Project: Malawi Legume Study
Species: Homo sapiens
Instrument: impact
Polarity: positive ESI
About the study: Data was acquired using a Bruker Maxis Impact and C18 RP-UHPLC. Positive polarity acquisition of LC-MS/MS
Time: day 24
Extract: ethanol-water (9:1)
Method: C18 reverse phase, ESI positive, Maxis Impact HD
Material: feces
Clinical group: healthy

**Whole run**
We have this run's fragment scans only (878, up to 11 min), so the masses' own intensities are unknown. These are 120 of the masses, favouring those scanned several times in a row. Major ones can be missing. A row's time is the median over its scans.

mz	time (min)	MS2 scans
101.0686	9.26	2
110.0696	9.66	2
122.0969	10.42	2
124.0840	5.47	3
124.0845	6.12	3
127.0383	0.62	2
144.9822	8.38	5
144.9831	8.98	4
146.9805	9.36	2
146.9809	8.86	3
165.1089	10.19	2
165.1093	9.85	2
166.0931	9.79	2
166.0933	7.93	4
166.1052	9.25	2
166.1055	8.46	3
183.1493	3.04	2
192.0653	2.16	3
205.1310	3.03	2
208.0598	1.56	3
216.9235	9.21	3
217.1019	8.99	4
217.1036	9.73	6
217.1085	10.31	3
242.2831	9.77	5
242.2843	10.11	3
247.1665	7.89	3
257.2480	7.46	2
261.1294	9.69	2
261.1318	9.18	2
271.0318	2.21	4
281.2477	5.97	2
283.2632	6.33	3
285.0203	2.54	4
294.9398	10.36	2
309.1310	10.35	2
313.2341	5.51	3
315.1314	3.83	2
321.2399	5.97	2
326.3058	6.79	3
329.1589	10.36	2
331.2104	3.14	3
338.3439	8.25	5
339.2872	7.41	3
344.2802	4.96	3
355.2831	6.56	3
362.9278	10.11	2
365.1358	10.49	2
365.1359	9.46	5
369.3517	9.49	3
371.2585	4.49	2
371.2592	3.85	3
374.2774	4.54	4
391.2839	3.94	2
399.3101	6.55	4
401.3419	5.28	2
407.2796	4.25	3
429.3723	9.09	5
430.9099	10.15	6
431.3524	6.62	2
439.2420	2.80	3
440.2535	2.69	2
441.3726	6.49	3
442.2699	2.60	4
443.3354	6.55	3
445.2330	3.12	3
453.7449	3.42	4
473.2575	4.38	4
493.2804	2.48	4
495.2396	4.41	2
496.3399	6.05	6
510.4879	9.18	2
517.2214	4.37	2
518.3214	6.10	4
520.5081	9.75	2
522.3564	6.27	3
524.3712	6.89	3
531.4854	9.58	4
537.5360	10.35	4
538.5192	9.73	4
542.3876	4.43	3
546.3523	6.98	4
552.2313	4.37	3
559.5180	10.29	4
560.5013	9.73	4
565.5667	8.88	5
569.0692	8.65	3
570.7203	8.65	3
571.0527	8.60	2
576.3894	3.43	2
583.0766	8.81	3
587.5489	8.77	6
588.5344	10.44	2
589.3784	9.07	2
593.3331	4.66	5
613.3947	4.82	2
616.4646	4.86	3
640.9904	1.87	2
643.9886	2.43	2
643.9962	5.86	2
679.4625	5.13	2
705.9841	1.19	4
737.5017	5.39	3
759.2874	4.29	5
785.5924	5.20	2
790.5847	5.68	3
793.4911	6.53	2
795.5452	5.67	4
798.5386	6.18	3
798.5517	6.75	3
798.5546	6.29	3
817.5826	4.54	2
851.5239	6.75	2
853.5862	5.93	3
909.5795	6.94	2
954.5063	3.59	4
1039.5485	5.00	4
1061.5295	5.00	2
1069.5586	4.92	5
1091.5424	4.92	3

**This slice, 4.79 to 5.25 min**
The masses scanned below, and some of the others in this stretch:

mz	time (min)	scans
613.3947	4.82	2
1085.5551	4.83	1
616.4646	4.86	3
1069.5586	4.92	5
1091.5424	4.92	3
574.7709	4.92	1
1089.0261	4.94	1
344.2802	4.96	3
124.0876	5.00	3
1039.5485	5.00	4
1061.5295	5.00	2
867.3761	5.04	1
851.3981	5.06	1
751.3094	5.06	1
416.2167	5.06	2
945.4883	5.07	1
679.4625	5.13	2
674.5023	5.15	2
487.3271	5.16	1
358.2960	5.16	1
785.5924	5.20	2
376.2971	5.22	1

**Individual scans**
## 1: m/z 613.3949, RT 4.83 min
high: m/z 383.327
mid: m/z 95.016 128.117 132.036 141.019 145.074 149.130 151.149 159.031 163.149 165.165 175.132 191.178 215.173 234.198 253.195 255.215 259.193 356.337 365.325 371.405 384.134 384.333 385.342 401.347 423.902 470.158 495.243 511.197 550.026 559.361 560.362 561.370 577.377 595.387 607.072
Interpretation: Likely formula C33H56O10 ([M+H]+, ion C33H57O10+).

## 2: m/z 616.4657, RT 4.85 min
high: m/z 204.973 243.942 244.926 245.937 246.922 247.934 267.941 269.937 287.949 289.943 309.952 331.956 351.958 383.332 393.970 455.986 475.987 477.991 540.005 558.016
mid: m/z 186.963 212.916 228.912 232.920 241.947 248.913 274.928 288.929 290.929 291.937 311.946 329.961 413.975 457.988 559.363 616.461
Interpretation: Ion formula C30H66NO11+; adduct and structure open. A better scan would help confirm this. Much of the strong signal is not assigned to this ion.

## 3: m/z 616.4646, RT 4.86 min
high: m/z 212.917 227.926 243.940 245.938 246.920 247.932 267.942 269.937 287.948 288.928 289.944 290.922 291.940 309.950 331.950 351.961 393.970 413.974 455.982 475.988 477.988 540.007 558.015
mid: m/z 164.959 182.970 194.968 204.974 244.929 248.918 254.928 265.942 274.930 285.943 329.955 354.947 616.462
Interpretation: Tentative composition C30H66NO11+. A better scan would help confirm this. Much of the strong signal is not assigned to this ion.

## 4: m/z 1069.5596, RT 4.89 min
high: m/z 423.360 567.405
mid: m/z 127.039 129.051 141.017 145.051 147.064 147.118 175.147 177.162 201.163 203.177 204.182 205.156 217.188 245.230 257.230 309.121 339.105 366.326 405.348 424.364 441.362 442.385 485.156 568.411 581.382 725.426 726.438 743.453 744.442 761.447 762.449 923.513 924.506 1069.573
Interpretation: [M+H]+ of C54H84O21; a weak lead is Soyasaponin bg, CC1=C(O)C(=O)CC(OC2CC(C)(C)CC3C4=CCC5C6(C)CCC(OC7OC(C(=O)O)C(O)C(O)C7OC7OC(CO)C(O)C(O)C7OC7OC(C)C(O)C(O)C7O)C(C)(CO)C6CCC5(C)C4(C)CCC23C)O1 or something close to it. (p = 0.57).
Peak formulas, by exact mass: 923.513 = C52H75O14+; 743.453 = C39H67O13+; 725.426 = C42H61O10+; 485.156 = C36H21O2+; 423.360 = C30H47O+; 339.105 = C16H19O8+; 309.121 = C12H21O9+; 201.163 = C15H21+; 175.147 = C13H19+; 147.118 = C11H15+; 147.064 = C6H11O4+; 141.017 = C6H5O4+; 127.039 = C6H7O3+

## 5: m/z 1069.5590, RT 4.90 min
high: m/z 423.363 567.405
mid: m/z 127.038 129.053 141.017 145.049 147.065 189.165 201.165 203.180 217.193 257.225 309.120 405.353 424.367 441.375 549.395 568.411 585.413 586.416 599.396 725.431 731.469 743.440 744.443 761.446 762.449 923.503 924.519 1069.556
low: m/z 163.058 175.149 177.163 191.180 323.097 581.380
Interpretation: [M+H]+ of C54H84O21; a weak lead is Soyasaponin bg, CC1=C(O)C(=O)CC(OC2CC(C)(C)CC3C4=CCC5C6(C)CCC(OC7OC(C(=O)O)C(O)C(O)C7OC7OC(CO)C(O)C(O)C7OC7OC(C)C(O)C(O)C7O)C(C)(CO)C6CCC5(C)C4(C)CCC23C)O1 or something close to it. (p = 0.68).
Peak formulas, by exact mass: 1069.556 = precursor; 923.503 = C48H75O17+; 761.446 = C42H65O12+; 731.469 = C42H67O10+; 441.375 = C30H49O2+; 423.363 = C30H47O+; 405.353 = C30H45+; 323.097 = C12H19O10+; 309.120 = C12H21O9+; 257.225 = C19H29+; 203.180 = C15H23+; 201.165 = C15H21+; 191.180 = C14H23+; 189.165 = C14H21+; 177.163 = C13H21+; 175.149 = C13H19+; 147.065 = C6H11O4+; 145.049 = C6H9O4+; 141.017 = C6H5O4+; 127.038 = C6H7O3+

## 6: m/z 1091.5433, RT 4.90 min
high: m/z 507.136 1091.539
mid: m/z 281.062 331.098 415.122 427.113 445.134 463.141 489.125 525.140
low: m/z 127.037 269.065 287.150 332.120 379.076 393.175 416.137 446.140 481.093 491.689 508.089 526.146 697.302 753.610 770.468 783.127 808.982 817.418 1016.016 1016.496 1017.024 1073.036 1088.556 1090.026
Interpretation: Comes out with scan 4, and together they fit one molecule, C54H84O21, as [M+H]+ there and [M+Na]+ here. Likely Soyasaponin bg, CC1=C(O)C(=O)CC(OC2CC(C)(C)CC3C4=CCC5C6(C)CCC(OC7OC(C(=O)O)C(O)C(O)C7OC7OC(CO)C(O)C(O)C7OC7OC(C)C(O)C(O)C7O)C(C)(CO)C6CCC5(C)C4(C)CCC23C)O1 or a close isomer (C54H84O21, [M+Na]+). (p = 0.82). Class: Prenol lipids.
Peak formulas, by exact mass: 1091.539 = precursor; 287.150 = C14H23O6+; 281.062 = C11H14NaO7+; 127.037 = C4H8NaO3+

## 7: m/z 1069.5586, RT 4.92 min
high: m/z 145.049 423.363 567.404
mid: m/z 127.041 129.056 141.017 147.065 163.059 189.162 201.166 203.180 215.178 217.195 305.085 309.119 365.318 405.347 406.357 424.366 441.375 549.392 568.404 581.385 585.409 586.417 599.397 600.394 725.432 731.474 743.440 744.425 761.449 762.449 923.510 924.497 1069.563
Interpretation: Elutes with scan 6, and the two masses fit one molecule, C54H84O21, as [M+Na]+ there and [M+H]+ here. Likely Soyasaponin bg, CC1=C(O)C(=O)CC(OC2CC(C)(C)CC3C4=CCC5C6(C)CCC(OC7OC(C(=O)O)C(O)C(O)C7OC7OC(CO)C(O)C(O)C7OC7OC(C)C(O)C(O)C7O)C(C)(CO)C6CCC5(C)C4(C)CCC23C)O1 or a close isomer (C54H84O21, [M+H]+). (p = 0.85).
Peak formulas, by exact mass: 1069.563 = precursor; 923.510 = C52H75O14+; 441.375 = C30H49O2+; 423.363 = C30H47O+; 365.318 = C27H41+; 309.119 = C12H21O9+; 305.085 = C12H17O9+; 217.195 = C16H25+; 215.178 = C16H23+; 203.180 = C15H23+; 147.065 = C6H11O4+; 145.049 = C6H9O4+; 141.017 = C6H5O4+; 129.056 = C6H9O3+
Candidates for C54H84O21 [M+H]+, with the chance of each: Soyasaponin bg, CC1=C(O)C(=O)CC(OC2CC(C)(C)CC3C4=CCC5C6(C)CCC(OC7OC(C(=O)O)C(O)C(O)C7OC7OC(CO)C(O)C(O)C7OC7OC(C)C(O)C(O)C7O)C(C)(CO)C6CCC5(C)C4(C)CCC23C)O1 (45%); other (55%)

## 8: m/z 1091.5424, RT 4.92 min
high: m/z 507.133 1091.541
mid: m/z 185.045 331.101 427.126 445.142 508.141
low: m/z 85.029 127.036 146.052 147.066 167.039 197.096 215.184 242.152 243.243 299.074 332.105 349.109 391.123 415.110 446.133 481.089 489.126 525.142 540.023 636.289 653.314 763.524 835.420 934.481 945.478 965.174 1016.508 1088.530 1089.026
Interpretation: Comes out with scan 4, and together they fit one molecule, C54H84O21, as [M+H]+ there and [M+Na]+ here. Likely Soyasaponin bg, CC1=C(O)C(=O)CC(OC2CC(C)(C)CC3C4=CCC5C6(C)CCC(OC7OC(C(=O)O)C(O)C(O)C7OC7OC(CO)C(O)C(O)C7OC7OC(C)C(O)C(O)C7O)C(C)(CO)C6CCC5(C)C4(C)CCC23C)O1 or a close isomer (C54H84O21, [M+Na]+). (p = 0.82). Class: Prenol lipids.
Peak formulas, by exact mass: 1091.541 = precursor; 945.478 = C48H74NaO17+; 427.126 = C19H23O11+; 299.074 = C11H16NaO8+; 197.096 = C14H13O+; 185.045 = C8H9O5+; 147.066 = C6H11O4+; 127.036 = C4H8NaO3+; 85.029 = C4H5O2+

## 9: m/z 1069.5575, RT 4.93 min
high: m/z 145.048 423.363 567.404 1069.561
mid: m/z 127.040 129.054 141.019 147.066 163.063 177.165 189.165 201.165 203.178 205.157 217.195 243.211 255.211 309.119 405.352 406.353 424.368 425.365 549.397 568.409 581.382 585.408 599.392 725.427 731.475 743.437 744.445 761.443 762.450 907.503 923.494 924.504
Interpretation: Appears at about the same time as scan 6, and the two masses fit one molecule, C54H84O21, as [M+Na]+ there and [M+H]+ here. [M+H]+ of C54H84O21; a weak lead is Soyasaponin bg, CC1=C(O)C(=O)CC(OC2CC(C)(C)CC3C4=CCC5C6(C)CCC(OC7OC(C(=O)O)C(O)C(O)C7OC7OC(CO)C(O)C(O)C7OC7OC(C)C(O)C(O)C7O)C(C)(CO)C6CCC5(C)C4(C)CCC23C)O1 or something close to it. (p = 0.68).
Peak formulas, by exact mass: 1069.561 = precursor; 923.494 = C48H75O17+; 907.503 = C48H75O16+; 761.443 = C42H65O12+; 599.392 = C36H55O7+; 425.365 = C26H49O4+; 423.363 = C30H47O+; 405.352 = C30H45+; 309.119 = C12H21O9+; 255.211 = C19H27+; 243.211 = C18H27+; 217.195 = C16H25+; 205.157 = C14H21O+; 203.178 = C15H23+; 201.165 = C15H21+; 189.165 = C14H21+; 177.165 = C13H21+; 147.066 = C6H11O4+; 141.019 = C6H5O4+; 129.054 = C6H9O3+; 127.040 = C6H7O3+

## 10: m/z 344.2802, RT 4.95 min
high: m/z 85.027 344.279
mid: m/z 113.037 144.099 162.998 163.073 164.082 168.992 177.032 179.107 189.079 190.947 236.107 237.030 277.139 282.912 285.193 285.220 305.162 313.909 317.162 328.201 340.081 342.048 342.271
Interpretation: Tentative composition C19H38NO4+.

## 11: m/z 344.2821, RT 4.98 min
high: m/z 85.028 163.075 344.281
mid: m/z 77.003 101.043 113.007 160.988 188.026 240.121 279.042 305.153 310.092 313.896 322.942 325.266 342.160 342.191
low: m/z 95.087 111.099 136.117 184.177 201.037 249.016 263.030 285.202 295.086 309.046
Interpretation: Ion formula C19H38NO4+; adduct and structure open. A better scan would help confirm this.

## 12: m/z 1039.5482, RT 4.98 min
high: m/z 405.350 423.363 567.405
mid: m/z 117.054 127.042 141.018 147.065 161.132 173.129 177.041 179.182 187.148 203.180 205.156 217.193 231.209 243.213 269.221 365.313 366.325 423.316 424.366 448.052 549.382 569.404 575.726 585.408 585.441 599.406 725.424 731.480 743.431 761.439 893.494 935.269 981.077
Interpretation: Likely 3-Rha(1-2)Ara(1-2)GluA-22-DDMP Soyasaponenol B (NMR), CC1=C(O)C(=O)CC(OC2CC(C)(C)CC3C4=CCC5C6(C)CCC(OC7OC(C(=O)O)C(O)C(O)C7OC7OCC(O)C(O)C7OC7OC(C)C(O)C(O)C7O)C(C)(CO)C6CCC5(C)C4(C)CCC23C)O1 or a close isomer (C53H82O20, [M+H]+). (p = 0.79).
Peak formulas, by exact mass: 893.494 = C47H73O16+; 743.431 = C42H63O11+; 731.480 = C35H71O15+; 725.424 = C42H61O10+; 599.406 = C40H55O4+; 423.363 = C30H47O+; 405.350 = C30H45+; 243.213 = C18H27+; 231.209 = C17H27+; 203.180 = C15H23+; 187.148 = C14H19+; 177.041 = C6H9O6+; 161.132 = C12H17+; 147.065 = C6H11O4+; 141.018 = C6H5O4+; 117.054 = C5H9O3+

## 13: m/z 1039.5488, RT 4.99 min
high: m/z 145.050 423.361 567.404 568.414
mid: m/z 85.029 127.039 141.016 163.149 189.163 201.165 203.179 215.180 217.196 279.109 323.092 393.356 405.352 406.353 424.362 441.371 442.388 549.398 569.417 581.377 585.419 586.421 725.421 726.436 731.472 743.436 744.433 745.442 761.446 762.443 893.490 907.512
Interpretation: Likely 3-Rha(1-2)Ara(1-2)GluA-22-DDMP Soyasaponenol B (NMR), CC1=C(O)C(=O)CC(OC2CC(C)(C)CC3C4=CCC5C6(C)CCC(OC7OC(C(=O)O)C(O)C(O)C7OC7OCC(O)C(O)C7OC7OC(C)C(O)C(O)C7O)C(C)(CO)C6CCC5(C)C4(C)CCC23C)O1 or a close isomer (C53H82O20, [M+H]+). (p = 0.80). Class: Organooxygen compounds.
Peak formulas, by exact mass: 907.512 = C48H75O16+; 893.490 = C47H73O16+; 761.446 = C42H65O12+; 743.436 = C42H63O11+; 731.472 = C42H67O10+; 441.371 = C30H49O2+; 423.361 = C30H47O+; 405.352 = C30H45+; 323.092 = C19H15O5+; 279.109 = C11H19O8+; 217.196 = C16H25+; 215.180 = C16H23+; 203.179 = C15H23+; 201.165 = C15H21+; 189.163 = C14H21+; 163.149 = C12H19+; 145.050 = C6H9O4+; 127.039 = C6H7O3+; 85.029 = C4H5O2+

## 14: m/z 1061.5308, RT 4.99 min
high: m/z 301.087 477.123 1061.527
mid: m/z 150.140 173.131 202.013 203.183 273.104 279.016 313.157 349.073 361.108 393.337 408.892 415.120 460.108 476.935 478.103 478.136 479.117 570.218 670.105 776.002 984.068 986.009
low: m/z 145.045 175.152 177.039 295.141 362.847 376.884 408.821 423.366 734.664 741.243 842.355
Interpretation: Comes out with scan 12, and together they fit one molecule, C53H82O20, as [M+H]+ there and [M+Na]+ here. That would make the ion C53H82NaO20+.
Peak formulas, by exact mass: 1061.527 = precursor; 423.366 = C30H47O+; 301.087 = C20H13O3+; 295.141 = C12H23O8+; 177.039 = C6H9O6+
Candidates for C53H82O20 [M+Na]+, with the chance of each: 3-Rha(1-2)Ara(1-2)GluA-22-DDMP Soyasaponenol B (NMR), CC1=C(O)C(=O)CC(OC2CC(C)(C)CC3C4=CCC5C6(C)CCC(OC7OC(C(=O)O)C(O)C(O)C7OC7OCC(O)C(O)C7OC7OC(C)C(O)C(O)C7O)C(C)(CO)C6CCC5(C)C4(C)CCC23C)O1 (16%); CC=C(C)C(=O)OC1C(OC(=O)C(C)CC)C2(CO)C(CC1(C)C)C1=CCC3C4(C)CCC(OC5OC(C(=O)OC)C(O)C(OC6OCC(O)C(O)C6O)C5O)C(C)(C(=O)OC)C4CCC3(C)C1(C)C(O)C2O (4%); other (80%)

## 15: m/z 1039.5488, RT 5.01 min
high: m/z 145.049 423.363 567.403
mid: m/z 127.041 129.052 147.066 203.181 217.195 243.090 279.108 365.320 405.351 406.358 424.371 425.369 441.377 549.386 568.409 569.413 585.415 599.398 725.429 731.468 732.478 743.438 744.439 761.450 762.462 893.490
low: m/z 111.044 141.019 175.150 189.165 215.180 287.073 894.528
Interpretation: Likely 3-Rha(1-2)Ara(1-2)GluA-22-DDMP Soyasaponenol B (NMR), CC1=C(O)C(=O)CC(OC2CC(C)(C)CC3C4=CCC5C6(C)CCC(OC7OC(C(=O)O)C(O)C(O)C7OC7OCC(O)C(O)C7OC7OC(C)C(O)C(O)C7O)C(C)(CO)C6CCC5(C)C4(C)CCC23C)O1 or a close isomer (C53H82O20, [M+H]+). (p = 0.80). Class: Organooxygen compounds.
Peak formulas, by exact mass: 893.490 = C47H73O16+; 731.468 = C42H67O10+; 585.415 = C36H57O6+; 423.363 = C30H47O+; 405.351 = C30H45+; 365.320 = C27H41+; 279.108 = C11H19O8+; 217.195 = C16H25+; 215.180 = C16H23+; 203.181 = C15H23+; 189.165 = C14H21+; 175.150 = C13H19+; 147.066 = C6H11O4+; 145.049 = C6H9O4+; 141.019 = C6H5O4+; 111.044 = C6H7O2+

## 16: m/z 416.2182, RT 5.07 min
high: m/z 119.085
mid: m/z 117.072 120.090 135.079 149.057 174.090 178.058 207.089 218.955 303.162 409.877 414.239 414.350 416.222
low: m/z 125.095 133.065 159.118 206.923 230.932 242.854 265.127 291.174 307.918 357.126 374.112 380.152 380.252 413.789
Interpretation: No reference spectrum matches. Ranked ion formulas (unconfirmed): C22H30N3O5+ 0.18. Fragments with one fitting formula: 119.085 C9H11+.

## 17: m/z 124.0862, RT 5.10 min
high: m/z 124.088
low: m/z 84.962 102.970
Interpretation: Tentative composition C6H10N3+.

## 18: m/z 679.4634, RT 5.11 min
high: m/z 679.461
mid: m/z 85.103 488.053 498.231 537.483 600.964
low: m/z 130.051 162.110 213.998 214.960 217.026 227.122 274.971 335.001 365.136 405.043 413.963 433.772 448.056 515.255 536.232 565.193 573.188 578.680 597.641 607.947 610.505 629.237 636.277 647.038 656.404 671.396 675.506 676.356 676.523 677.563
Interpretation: Tentative composition C33H68NaO12+. Another ion of the same compound would help confirm this.

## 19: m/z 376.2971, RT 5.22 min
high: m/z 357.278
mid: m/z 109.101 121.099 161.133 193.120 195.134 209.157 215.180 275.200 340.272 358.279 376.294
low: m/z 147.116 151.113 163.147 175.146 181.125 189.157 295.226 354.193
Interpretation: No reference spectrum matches. Ranked ion formulas (unconfirmed): C22H38N3O2+ 0.14. Fragments with one fitting formula: 161.133 C12H17+, 109.101 C8H13+.

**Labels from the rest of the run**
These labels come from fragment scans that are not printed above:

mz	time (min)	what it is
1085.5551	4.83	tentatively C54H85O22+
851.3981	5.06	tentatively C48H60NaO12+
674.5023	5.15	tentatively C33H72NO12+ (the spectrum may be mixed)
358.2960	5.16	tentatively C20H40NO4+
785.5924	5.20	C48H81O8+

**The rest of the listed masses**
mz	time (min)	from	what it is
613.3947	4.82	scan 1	probably C33H56O10 [M+H]+
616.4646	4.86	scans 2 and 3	probably C30H66NO11+ (the spectrum may be mixed)
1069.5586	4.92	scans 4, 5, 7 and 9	likely Soyasaponin bg or an isomer, C54H84O21 [M+H]+
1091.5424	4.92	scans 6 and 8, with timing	probably [M+Na]+ of the molecule that gives 1069.5586 (likely Soyasaponin bg or an isomer)
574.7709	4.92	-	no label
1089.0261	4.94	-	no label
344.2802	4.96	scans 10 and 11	tentatively C19H38NO4+
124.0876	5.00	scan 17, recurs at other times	tentatively C6H10N3+ (perhaps background, or a peak's tail)
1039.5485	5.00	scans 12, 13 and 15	likely 3-Rha(1-2)Ara(1-2)GluA-22-DDMP Soyasaponenol B (NMR) or an isomer, C53H82O20 [M+H]+
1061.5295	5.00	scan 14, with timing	probably [M+Na]+ of the molecule that gives 1039.5485 (C53H82O20)
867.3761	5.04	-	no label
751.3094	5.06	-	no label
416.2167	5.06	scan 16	no label
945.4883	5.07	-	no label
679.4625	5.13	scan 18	tentatively C33H68NaO12+
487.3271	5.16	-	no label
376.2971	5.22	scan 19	no label

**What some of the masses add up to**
- At 4.92 min, 2 masses probably come from one molecule, likely Soyasaponin bg or an isomer (C54H84O21): 1069.5586 [M+H]+ and 1091.5424 [M+Na]+.
- At 5.00 min, 2 masses probably come from one molecule, likely 3-Rha(1-2)Ara(1-2)GluA-22-DDMP Soyasaponenol B (NMR) or an isomer (C53H82O20): 1039.5485 [M+H]+ and 1061.5295 [M+Na]+.